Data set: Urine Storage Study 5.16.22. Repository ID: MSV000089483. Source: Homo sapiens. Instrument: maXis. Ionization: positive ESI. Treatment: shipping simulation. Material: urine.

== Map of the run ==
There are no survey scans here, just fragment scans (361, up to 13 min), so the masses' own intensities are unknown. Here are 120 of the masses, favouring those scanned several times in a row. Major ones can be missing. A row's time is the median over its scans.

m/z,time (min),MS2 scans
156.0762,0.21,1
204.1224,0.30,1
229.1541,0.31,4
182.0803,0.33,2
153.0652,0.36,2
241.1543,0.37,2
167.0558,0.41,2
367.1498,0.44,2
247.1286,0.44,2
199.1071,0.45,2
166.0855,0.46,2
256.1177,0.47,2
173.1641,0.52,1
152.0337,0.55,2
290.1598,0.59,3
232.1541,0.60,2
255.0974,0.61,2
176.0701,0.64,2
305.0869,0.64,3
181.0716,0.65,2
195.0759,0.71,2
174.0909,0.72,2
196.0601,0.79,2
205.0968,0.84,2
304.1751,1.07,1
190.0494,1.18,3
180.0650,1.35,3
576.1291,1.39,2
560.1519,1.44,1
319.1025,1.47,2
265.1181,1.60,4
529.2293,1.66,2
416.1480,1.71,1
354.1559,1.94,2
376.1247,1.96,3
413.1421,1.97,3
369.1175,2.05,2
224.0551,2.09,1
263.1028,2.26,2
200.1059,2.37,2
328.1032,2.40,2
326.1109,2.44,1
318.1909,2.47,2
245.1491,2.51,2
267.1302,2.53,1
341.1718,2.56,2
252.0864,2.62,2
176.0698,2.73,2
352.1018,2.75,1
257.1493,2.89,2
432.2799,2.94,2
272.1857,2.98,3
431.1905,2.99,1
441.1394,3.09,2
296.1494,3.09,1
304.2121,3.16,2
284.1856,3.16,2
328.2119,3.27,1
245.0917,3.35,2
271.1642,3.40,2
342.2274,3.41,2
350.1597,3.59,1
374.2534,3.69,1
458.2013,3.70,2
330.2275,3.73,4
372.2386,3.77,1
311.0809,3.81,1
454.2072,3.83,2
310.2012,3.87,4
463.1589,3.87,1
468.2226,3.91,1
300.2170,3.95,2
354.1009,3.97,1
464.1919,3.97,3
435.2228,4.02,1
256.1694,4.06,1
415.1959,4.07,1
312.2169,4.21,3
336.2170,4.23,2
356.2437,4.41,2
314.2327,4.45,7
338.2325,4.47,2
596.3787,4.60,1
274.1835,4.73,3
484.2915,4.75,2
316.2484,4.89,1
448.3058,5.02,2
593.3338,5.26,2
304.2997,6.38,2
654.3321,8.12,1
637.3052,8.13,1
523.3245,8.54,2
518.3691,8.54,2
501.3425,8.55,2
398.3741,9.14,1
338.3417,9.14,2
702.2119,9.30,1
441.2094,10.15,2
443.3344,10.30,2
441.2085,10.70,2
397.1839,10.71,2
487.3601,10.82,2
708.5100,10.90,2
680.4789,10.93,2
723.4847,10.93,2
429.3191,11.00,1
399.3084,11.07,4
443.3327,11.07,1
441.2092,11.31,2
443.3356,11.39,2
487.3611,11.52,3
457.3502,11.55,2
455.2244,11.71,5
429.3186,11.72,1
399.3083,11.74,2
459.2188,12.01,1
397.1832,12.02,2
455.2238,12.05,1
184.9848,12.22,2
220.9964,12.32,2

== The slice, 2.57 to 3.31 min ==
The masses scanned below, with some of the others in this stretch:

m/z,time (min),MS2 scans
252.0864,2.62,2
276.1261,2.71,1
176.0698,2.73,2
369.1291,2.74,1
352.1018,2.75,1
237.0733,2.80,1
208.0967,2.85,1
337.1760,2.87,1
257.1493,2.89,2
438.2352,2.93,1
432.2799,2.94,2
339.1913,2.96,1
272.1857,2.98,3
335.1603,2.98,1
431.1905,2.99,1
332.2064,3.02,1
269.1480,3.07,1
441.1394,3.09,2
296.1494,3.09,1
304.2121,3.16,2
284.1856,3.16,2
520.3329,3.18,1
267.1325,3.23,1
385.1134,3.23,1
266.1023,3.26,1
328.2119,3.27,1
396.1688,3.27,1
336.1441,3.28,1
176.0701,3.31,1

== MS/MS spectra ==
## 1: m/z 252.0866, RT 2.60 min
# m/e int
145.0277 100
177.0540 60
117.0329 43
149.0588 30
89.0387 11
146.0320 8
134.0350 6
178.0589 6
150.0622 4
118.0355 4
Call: Ion formula C12H14NO5+; adduct and structure open.
Peaks: 89.0387: C7H5+ | 117.0329: C8H5O+ | 145.0277: C9H5O2+ | 149.0588: C9H9O2+ | 177.0540: C10H9O3+

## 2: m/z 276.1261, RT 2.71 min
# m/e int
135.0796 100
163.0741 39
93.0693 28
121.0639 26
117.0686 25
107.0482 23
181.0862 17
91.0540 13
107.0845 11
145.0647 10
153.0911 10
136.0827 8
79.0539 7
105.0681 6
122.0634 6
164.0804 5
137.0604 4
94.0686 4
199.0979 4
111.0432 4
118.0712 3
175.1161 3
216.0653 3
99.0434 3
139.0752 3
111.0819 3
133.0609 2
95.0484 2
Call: Best ion formula, uncertain: C12H22NO4S+.
Peaks: 79.0539: C6H7+ | 91.0540: C7H7+ | 93.0693: C7H9+ | 107.0482: C7H7O+ | 107.0845: C8H11+ | 117.0686: C9H9+ | 121.0639: C8H9O+ | 135.0796: C9H11O+ | 145.0647: C10H9O+ | 153.0911: C9H13O2+ | 163.0741: C10H11O2+ | 181.0862: C10H13O3+

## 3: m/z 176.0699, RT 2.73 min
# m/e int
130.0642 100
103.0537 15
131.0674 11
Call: Ion formula C10H10NO2+; adduct and structure open. Likely class: Indoles and derivatives.
Peaks: 103.0537: C8H7+ | 130.0642: C9H8N+

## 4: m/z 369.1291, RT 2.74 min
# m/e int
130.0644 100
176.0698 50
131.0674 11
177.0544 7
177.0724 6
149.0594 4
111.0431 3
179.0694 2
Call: Likely formula C16H17NO8 ([M+NH4]+, ion C16H21N2O8+).
Ranked candidates for C16H17NO8 [M+NH4]+: 0.13 Indolylacetylglucuronide, O=C(Cc1c[nH]c2ccccc12)OC1OC(C(=O)O)C(O)C(O)C1O | 0.04 O=C(O)Cc1cn(C2OC(C(=O)O)C(O)C(O)C2O)c2ccccc12 (in silico) | 0.83 other
Peaks: 130.0644: C9H8N+ | 149.0594: C9H9O2+ | 176.0698: C10H10NO2+ | 177.0544: C10H9O3+

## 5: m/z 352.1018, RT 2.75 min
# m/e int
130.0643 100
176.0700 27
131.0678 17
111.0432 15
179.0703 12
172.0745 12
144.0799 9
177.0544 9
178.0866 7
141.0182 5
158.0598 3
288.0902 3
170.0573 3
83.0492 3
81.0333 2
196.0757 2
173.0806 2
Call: Appears at about the same time as scan 4, and the two masses fit one molecule, C16H17NO8, as [M+NH4]+ there and [M+H]+ here. So this ion is probably C16H18NO8+.
Ranked candidates for C16H17NO8 [M+H]+: 0.19 O=C(O)Cc1cn(C2OC(C(=O)O)C(O)C(O)C2O)c2ccccc12 (in silico) | 0.04 Indolylacetylglucuronide, O=C(Cc1c[nH]c2ccccc12)OC1OC(C(=O)O)C(O)C(O)C1O | 0.77 other
Peaks: 111.0432: C6H7O2+ | 130.0643: C9H8N+ | 141.0182: C6H5O4+ | 144.0799: C10H10N+ | 172.0745: C11H10NO+ | 176.0700: C10H10NO2+ | 177.0544: C10H9O3+ | 178.0866: C10H12NO2+ | 179.0703: C10H11O3+

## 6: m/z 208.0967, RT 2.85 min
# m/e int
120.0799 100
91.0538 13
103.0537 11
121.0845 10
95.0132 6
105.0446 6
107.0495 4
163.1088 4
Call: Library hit: N-acetylphenylalanine; C11H13NO3; [M+H]+; CC(=O)NC(Cc1ccccc1)C(=O)O. (Carboxylic acids and derivatives).
Peaks: 91.0538: C7H7+ benzyl/tropylium | 103.0537: C8H7+ | 107.0495: C7H7O+ | 120.0799: C8H10N+ phenylalanine immonium

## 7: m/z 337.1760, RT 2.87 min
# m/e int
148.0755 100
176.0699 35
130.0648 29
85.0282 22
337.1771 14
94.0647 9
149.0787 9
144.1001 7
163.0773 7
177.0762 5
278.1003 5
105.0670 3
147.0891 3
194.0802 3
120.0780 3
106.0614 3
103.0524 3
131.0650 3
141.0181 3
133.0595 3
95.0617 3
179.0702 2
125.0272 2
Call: Best ion formula, uncertain: C17H25N2O5+.
Ranked candidates for C17H24N2O5 [M+H]+: 0.14 C[N+](C)(C)CC(CC(=O)[O-])OC(=O)CCC(=O)Nc1ccccc1 (in silico) | 0.86 other
Peaks: 85.0282: C4H5O2+ | 94.0647: C6H8N+ | 130.0648: C9H8N+ | 144.1001: C7H14NO2+ | 148.0755: C9H10NO+ | 176.0699: C10H10NO2+ | 278.1003: C14H16NO5+ | 337.1771: precursor

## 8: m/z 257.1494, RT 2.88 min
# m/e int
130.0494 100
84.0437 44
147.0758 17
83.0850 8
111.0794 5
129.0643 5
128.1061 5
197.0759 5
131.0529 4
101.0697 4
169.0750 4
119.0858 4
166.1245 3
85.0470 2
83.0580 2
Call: Likely formula C12H20N2O4 ([M+H]+, ion C12H21N2O4+). Likely class: Carboxylic acids and derivatives.
Ranked candidates for C12H20N2O4 [M+H]+: 0.17 N(2)-[(2E)-3-methylhex-2-enoyl]-glutamine, CCCC(C)=CC(=O)NC(CCC(N)=O)C(=O)O | 0.06 5-amino-2-(hept-2-enoylamino)-5-oxopentanoic acid, CCCCC=CC(=O)NC(CCC(N)=O)C(=O)O (in silico) | 0.77 other
Peaks: 83.0850: C6H11+ | 84.0437: C4H6NO+ | 101.0697: C4H9N2O+ | 111.0794: C7H11O+ | 128.1061: C7H14NO+ | 129.0643: C5H9N2O2+ | 130.0494: C5H8NO3+ | 147.0758: C5H11N2O3+

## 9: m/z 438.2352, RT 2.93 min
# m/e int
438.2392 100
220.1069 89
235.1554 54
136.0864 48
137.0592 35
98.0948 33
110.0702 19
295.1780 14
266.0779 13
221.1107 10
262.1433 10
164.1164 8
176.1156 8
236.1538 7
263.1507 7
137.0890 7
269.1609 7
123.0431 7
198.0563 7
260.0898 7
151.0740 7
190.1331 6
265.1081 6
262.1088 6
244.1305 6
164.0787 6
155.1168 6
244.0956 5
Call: Precursor loses C8H13NO5 to 235.1554. Small ions: 110.0702 C5H8N3+, 98.0948 C6H12N+. Possible markers: 110.0702 (histidine immonium). Formula: undetermined. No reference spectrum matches.

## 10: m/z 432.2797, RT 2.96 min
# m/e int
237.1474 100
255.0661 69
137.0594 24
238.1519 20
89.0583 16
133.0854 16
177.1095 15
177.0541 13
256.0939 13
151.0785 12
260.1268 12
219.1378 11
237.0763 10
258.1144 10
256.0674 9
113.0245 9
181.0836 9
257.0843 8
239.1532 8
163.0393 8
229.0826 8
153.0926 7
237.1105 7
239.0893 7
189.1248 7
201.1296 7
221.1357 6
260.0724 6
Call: [M+NH4]+ of C18H38O10; best candidate, uncertain: Nonaethylene glycol, OCCOCCOCCOCCOCCOCCOCCOCCOCCO.
Ranked candidates for C18H38O10 [M+NH4]+: 0.65 Nonaethylene glycol, OCCOCCOCCOCCOCCOCCOCCOCCOCCO | 0.35 other
Peaks: 89.0583: C4H9O2+ | 133.0854: C6H13O3+ | 137.0594: C8H9O2+ | 163.0393: C9H7O3+ | 177.0541: C10H9O3+ | 219.1378: C14H19O2+ | 221.1357: C10H21O5+ | 237.1105: C13H17O4+ | 237.1474: C14H21O3+

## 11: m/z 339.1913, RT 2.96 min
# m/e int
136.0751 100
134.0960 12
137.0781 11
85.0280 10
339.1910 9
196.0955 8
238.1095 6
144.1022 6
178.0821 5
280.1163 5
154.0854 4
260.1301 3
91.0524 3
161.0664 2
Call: Small ions: 144.1022 C7H14NO2+, 134.0960 C9H12N+, 85.0280 C4H5O2+. Ranked ion formulas (unconfirmed): C17H27N2O5+ 0.48. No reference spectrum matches.

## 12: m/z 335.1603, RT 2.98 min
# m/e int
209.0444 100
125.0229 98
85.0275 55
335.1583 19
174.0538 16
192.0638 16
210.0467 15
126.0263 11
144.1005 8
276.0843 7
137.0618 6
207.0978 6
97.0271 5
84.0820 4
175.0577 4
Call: Best ion formula, uncertain: C17H23N2O5+.
Ranked candidates for C17H22N2O5 [M+H]+: 0.16 C[N+](C)(C)CC(CC(=O)[O-])OC(=O)c1ccc(Cn2cccc2)o1 (in silico) | 0.84 other
Peaks: 85.0275: C4H5O2+ | 97.0271: C5H5O2+ | 125.0229: C6H5O3+ | 144.1005: C7H14NO2+ | 174.0538: C10H8NO2+ | 192.0638: C10H10NO3+ | 207.0978: C7H15N2O5+ | 209.0444: C10H9O5+ | 276.0843: C14H14NO5+ | 335.1583: precursor

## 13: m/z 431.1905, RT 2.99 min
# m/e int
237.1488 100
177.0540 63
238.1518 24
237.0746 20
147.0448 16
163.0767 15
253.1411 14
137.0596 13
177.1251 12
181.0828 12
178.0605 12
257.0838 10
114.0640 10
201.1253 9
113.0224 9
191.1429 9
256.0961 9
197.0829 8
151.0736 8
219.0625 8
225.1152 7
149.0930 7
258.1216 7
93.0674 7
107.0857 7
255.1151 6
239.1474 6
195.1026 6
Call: Likely formula C20H30O10 ([M+H]+, ion C20H31O10+).
Peaks: 107.0857: C8H11+ | 113.0224: C5H5O3+ | 137.0596: C8H9O2+ | 151.0736: C9H11O2+ | 177.0540: C10H9O3+ | 178.0605: C10H10O3+• | 191.1429: C13H19O+ | 201.1253: C14H17O+ | 219.0625: C12H11O4+ | 237.0746: C12H13O5+ | 237.1488: C14H21O3+ | 239.1474: C10H23O6+ | 253.1411: C14H21O4+ | 257.0838: C8H17O9+

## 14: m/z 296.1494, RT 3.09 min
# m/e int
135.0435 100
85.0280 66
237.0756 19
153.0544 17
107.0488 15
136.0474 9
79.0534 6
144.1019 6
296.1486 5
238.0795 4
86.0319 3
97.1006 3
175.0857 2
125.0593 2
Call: Ion formula C15H22NO5+; adduct and structure open.
Peaks: 79.0534: C6H7+ | 85.0280: C4H5O2+ | 107.0488: C7H7O+ | 135.0435: C8H7O2+ | 144.1019: C7H14NO2+ | 153.0544: C8H9O3+ | 237.0756: C12H13O5+ | 296.1486: precursor

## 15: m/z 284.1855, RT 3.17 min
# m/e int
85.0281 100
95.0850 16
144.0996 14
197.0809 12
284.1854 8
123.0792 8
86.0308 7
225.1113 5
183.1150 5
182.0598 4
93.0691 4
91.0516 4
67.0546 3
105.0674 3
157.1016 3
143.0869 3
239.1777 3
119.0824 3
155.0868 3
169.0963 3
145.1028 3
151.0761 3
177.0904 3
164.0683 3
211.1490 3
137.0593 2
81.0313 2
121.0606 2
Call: Level 3: CAR 8:2 | C15H25NO4 | [M+H]+.
Peaks: 85.0281: C4H5O2+ | 93.0691: C7H9+ | 95.0850: C7H11+ | 123.0792: C8H11O+ | 183.1150: C14H15+ | 197.0809: C10H13O4+ | 225.1113: C12H17O4+ | 284.1854: precursor

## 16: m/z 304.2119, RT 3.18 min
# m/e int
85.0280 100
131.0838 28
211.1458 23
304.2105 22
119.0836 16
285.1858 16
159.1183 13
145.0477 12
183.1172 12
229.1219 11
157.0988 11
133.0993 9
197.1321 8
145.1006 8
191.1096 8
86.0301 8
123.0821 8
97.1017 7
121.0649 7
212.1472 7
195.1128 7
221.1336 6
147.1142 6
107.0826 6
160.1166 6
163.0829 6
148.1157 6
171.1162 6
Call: Ion formula C15H30NO5+; adduct and structure open. Likely class: Fatty Acyls. A better scan would help confirm this.
Peaks: 85.0280: C4H5O2+ | 97.1017: C7H13+ | 121.0649: C8H9O+ | 131.0838: C10H11+ | 133.0993: C10H13+ | 145.0477: C6H9O4+ | 145.1006: C11H13+ | 171.1162: C13H15+ | 304.2105: precursor

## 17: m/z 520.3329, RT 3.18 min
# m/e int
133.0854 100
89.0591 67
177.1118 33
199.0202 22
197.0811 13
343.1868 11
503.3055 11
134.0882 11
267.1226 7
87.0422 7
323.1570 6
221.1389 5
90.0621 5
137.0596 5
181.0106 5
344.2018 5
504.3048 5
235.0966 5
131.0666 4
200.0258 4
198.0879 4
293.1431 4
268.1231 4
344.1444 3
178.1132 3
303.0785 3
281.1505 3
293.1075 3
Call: [M+NH4]+ of C22H46O12. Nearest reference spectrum undecaethylene glycol, OCCOCCOCCOCCOCCOCCOCCOCCOCCOCCOCCO; the fit is partial, so an isomer is as likely. Belongs to Organooxygen compounds.
Peaks: 89.0591: C4H9O2+ | 133.0854: C6H13O3+ | 177.1118: C8H17O4+ | 503.3055: C22H47O12+

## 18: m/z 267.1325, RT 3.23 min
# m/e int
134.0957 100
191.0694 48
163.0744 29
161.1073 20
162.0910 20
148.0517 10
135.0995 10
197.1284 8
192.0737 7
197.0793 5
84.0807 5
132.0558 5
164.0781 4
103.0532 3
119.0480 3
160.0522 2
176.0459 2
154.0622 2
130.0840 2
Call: Best ion formula, uncertain: C13H19N2O4+. The call may need more than this one scan.
Ranked candidates for C13H18N2O4 [M+H]+: 0.12 COC(=O)c1cc(NC(CC(C)C)C(=O)O)ccn1 | 0.11 COC(=O)c1ccc(NC(CC(C)C)C(=O)O)cn1 (in silico) | 0.77 other
Peaks: 84.0807: C5H10N+ | 134.0957: C9H12N+ | 148.0517: C9H8O2+• | 161.1073: C10H13N2+ | 162.0910: C10H12NO+ | 163.0744: C10H11O2+ | 191.0694: C11H11O3+ | 197.0793: C10H13O4+ | 197.1284: C10H17N2O2+

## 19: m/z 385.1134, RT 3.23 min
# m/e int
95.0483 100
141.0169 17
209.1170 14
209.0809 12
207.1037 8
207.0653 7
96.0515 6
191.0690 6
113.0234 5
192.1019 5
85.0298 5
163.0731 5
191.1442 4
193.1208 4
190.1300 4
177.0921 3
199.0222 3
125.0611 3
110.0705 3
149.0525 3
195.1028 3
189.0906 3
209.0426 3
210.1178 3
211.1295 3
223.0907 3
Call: Precursor loses C6H8O6 to 209.0809. Small ions: 113.0234 C5H5O3+. Formula: undetermined. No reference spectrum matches.

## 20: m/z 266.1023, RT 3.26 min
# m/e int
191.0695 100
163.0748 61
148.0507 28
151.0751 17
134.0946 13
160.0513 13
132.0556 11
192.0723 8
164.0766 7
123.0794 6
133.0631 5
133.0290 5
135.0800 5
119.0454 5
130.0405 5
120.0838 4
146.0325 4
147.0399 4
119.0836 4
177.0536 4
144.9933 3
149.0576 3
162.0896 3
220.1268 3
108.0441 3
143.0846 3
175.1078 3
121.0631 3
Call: Likely formula C13H15NO5 ([M+H]+, ion C13H16NO5+).
Ranked candidates for C13H15NO5 [M+H]+: 0.14 COc1ccc(C=CC(=O)NCC(=O)O)cc1OC (in silico) | 0.86 other
Peaks: 123.0794: C8H11O+ | 132.0556: C9H8O+• | 133.0631: C9H9O+ | 134.0946: C9H12N+ | 135.0800: C9H11O+ | 148.0507: C9H8O2+• | 151.0751: C9H11O2+ | 160.0513: C10H8O2+• | 163.0748: C10H11O2+ | 191.0695: C11H11O3+

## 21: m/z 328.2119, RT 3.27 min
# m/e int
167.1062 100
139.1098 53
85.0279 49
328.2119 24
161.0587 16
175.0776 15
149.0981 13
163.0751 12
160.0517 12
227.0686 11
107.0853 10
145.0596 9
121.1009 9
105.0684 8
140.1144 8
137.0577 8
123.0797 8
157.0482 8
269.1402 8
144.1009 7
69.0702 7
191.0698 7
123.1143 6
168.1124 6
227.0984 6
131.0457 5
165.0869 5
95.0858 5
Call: acylcarnitine; CAR 10:2;O; C17H29NO5; [M+H]+.
Peaks: 69.0702: C5H9+ | 85.0279: C4H5O2+ | 95.0858: C7H11+ | 105.0684: C8H9+ | 107.0853: C8H11+ | 121.1009: C9H13+ | 123.0797: C8H11O+ | 144.1009: C7H14NO2+ | 157.0482: C7H9O4+ | 160.0517: C10H8O2+• | 161.0587: C10H9O2+ | 163.0751: C10H11O2+ | 167.1062: C10H15O2+ | 328.2119: precursor

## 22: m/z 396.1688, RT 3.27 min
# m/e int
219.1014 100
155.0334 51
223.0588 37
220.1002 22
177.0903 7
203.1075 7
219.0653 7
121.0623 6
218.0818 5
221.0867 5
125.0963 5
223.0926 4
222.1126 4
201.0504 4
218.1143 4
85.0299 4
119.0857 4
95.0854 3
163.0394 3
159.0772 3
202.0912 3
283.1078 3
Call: Best ion formula, uncertain: C16H30NO8S+. A better scan would help confirm this.
Peaks: 125.0963: C8H13O+ | 155.0334: C7H7O4+ | 177.0903: C11H13O2+ | 203.1075: C10H19O2S+ | 218.0818: C9H16NO3S+ | 219.1014: C13H15O3+ | 220.1002: C9H18NO3S+

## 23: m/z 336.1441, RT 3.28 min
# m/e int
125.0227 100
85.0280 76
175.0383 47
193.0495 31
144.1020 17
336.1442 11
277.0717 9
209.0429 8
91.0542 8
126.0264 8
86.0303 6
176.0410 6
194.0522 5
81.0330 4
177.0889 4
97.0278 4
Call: Likely formula C17H21NO6 ([M+H]+, ion C17H22NO6+).
Ranked candidates for C17H21NO6 [M+H]+: 0.17 C[N+](C)(C)CC(CC(=O)[O-])OC(=O)c1ccc(Cc2ccco2)o1 (in silico) | 0.03 C[N+](C)(C)CC(CC(=O)[O-])OC(=O)C=CC=CC(=O)c1ccco1 (in silico) | 0.80 other
Peaks: 81.0330: C5H5O+ | 85.0280: C4H5O2+ | 91.0542: C7H7+ | 125.0227: C6H5O3+ | 144.1020: C7H14NO2+ | 175.0383: C10H7O3+ | 177.0889: C11H13O2+ | 193.0495: C10H9O4+ | 209.0429: C10H9O5+ | 336.1442: precursor

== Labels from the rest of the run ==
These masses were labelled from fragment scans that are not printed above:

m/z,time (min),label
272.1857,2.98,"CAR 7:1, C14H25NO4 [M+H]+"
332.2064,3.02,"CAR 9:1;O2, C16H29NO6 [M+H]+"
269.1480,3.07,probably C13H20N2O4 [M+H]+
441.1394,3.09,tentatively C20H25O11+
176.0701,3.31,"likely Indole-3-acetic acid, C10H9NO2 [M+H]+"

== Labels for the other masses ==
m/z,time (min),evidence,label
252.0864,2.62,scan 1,C12H14NO5+
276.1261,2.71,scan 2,tentatively C12H22NO4S+
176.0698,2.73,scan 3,C10H10NO2+
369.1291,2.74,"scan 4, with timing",probably [M+NH4]+ of the molecule that gives 352.1018 (C16H17NO8)
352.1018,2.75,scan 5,probably C16H17NO8 [M+H]+
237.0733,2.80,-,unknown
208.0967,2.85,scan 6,"putatively N-acetylphenylalanine, C11H13NO3 [M+H]+"
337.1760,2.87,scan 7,tentatively C17H25N2O5+
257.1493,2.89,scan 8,probably C12H20N2O4 [M+H]+
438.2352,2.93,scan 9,unknown
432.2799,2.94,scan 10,"tentatively Nonaethylene glycol, C18H38O10 [M+NH4]+, usually a lab contaminant"
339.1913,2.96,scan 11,unknown
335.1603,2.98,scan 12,tentatively C17H23N2O5+
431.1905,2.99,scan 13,probably C20H30O10 [M+H]+
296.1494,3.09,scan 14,C15H22NO5+
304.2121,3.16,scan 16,probably C15H30NO5+
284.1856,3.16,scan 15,"CAR 8:2, C15H25NO4 [M+H]+"
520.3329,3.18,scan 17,"tentatively undecaethylene glycol or an isomer, C22H46O12 [M+NH4]+, usually a lab contaminant"
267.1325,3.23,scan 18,tentatively C13H19N2O4+
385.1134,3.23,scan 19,unknown
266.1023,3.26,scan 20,probably C13H15NO5 [M+H]+
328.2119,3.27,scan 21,"CAR 10:2;O, C17H29NO5 [M+H]+"
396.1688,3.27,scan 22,tentatively C16H30NO8S+
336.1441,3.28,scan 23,probably C17H21NO6 [M+H]+

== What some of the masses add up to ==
- At 2.75 min, 2 masses probably come from one molecule, C16H17NO8: 352.1018 [M+H]+ and 369.1291 [M+NH4]+.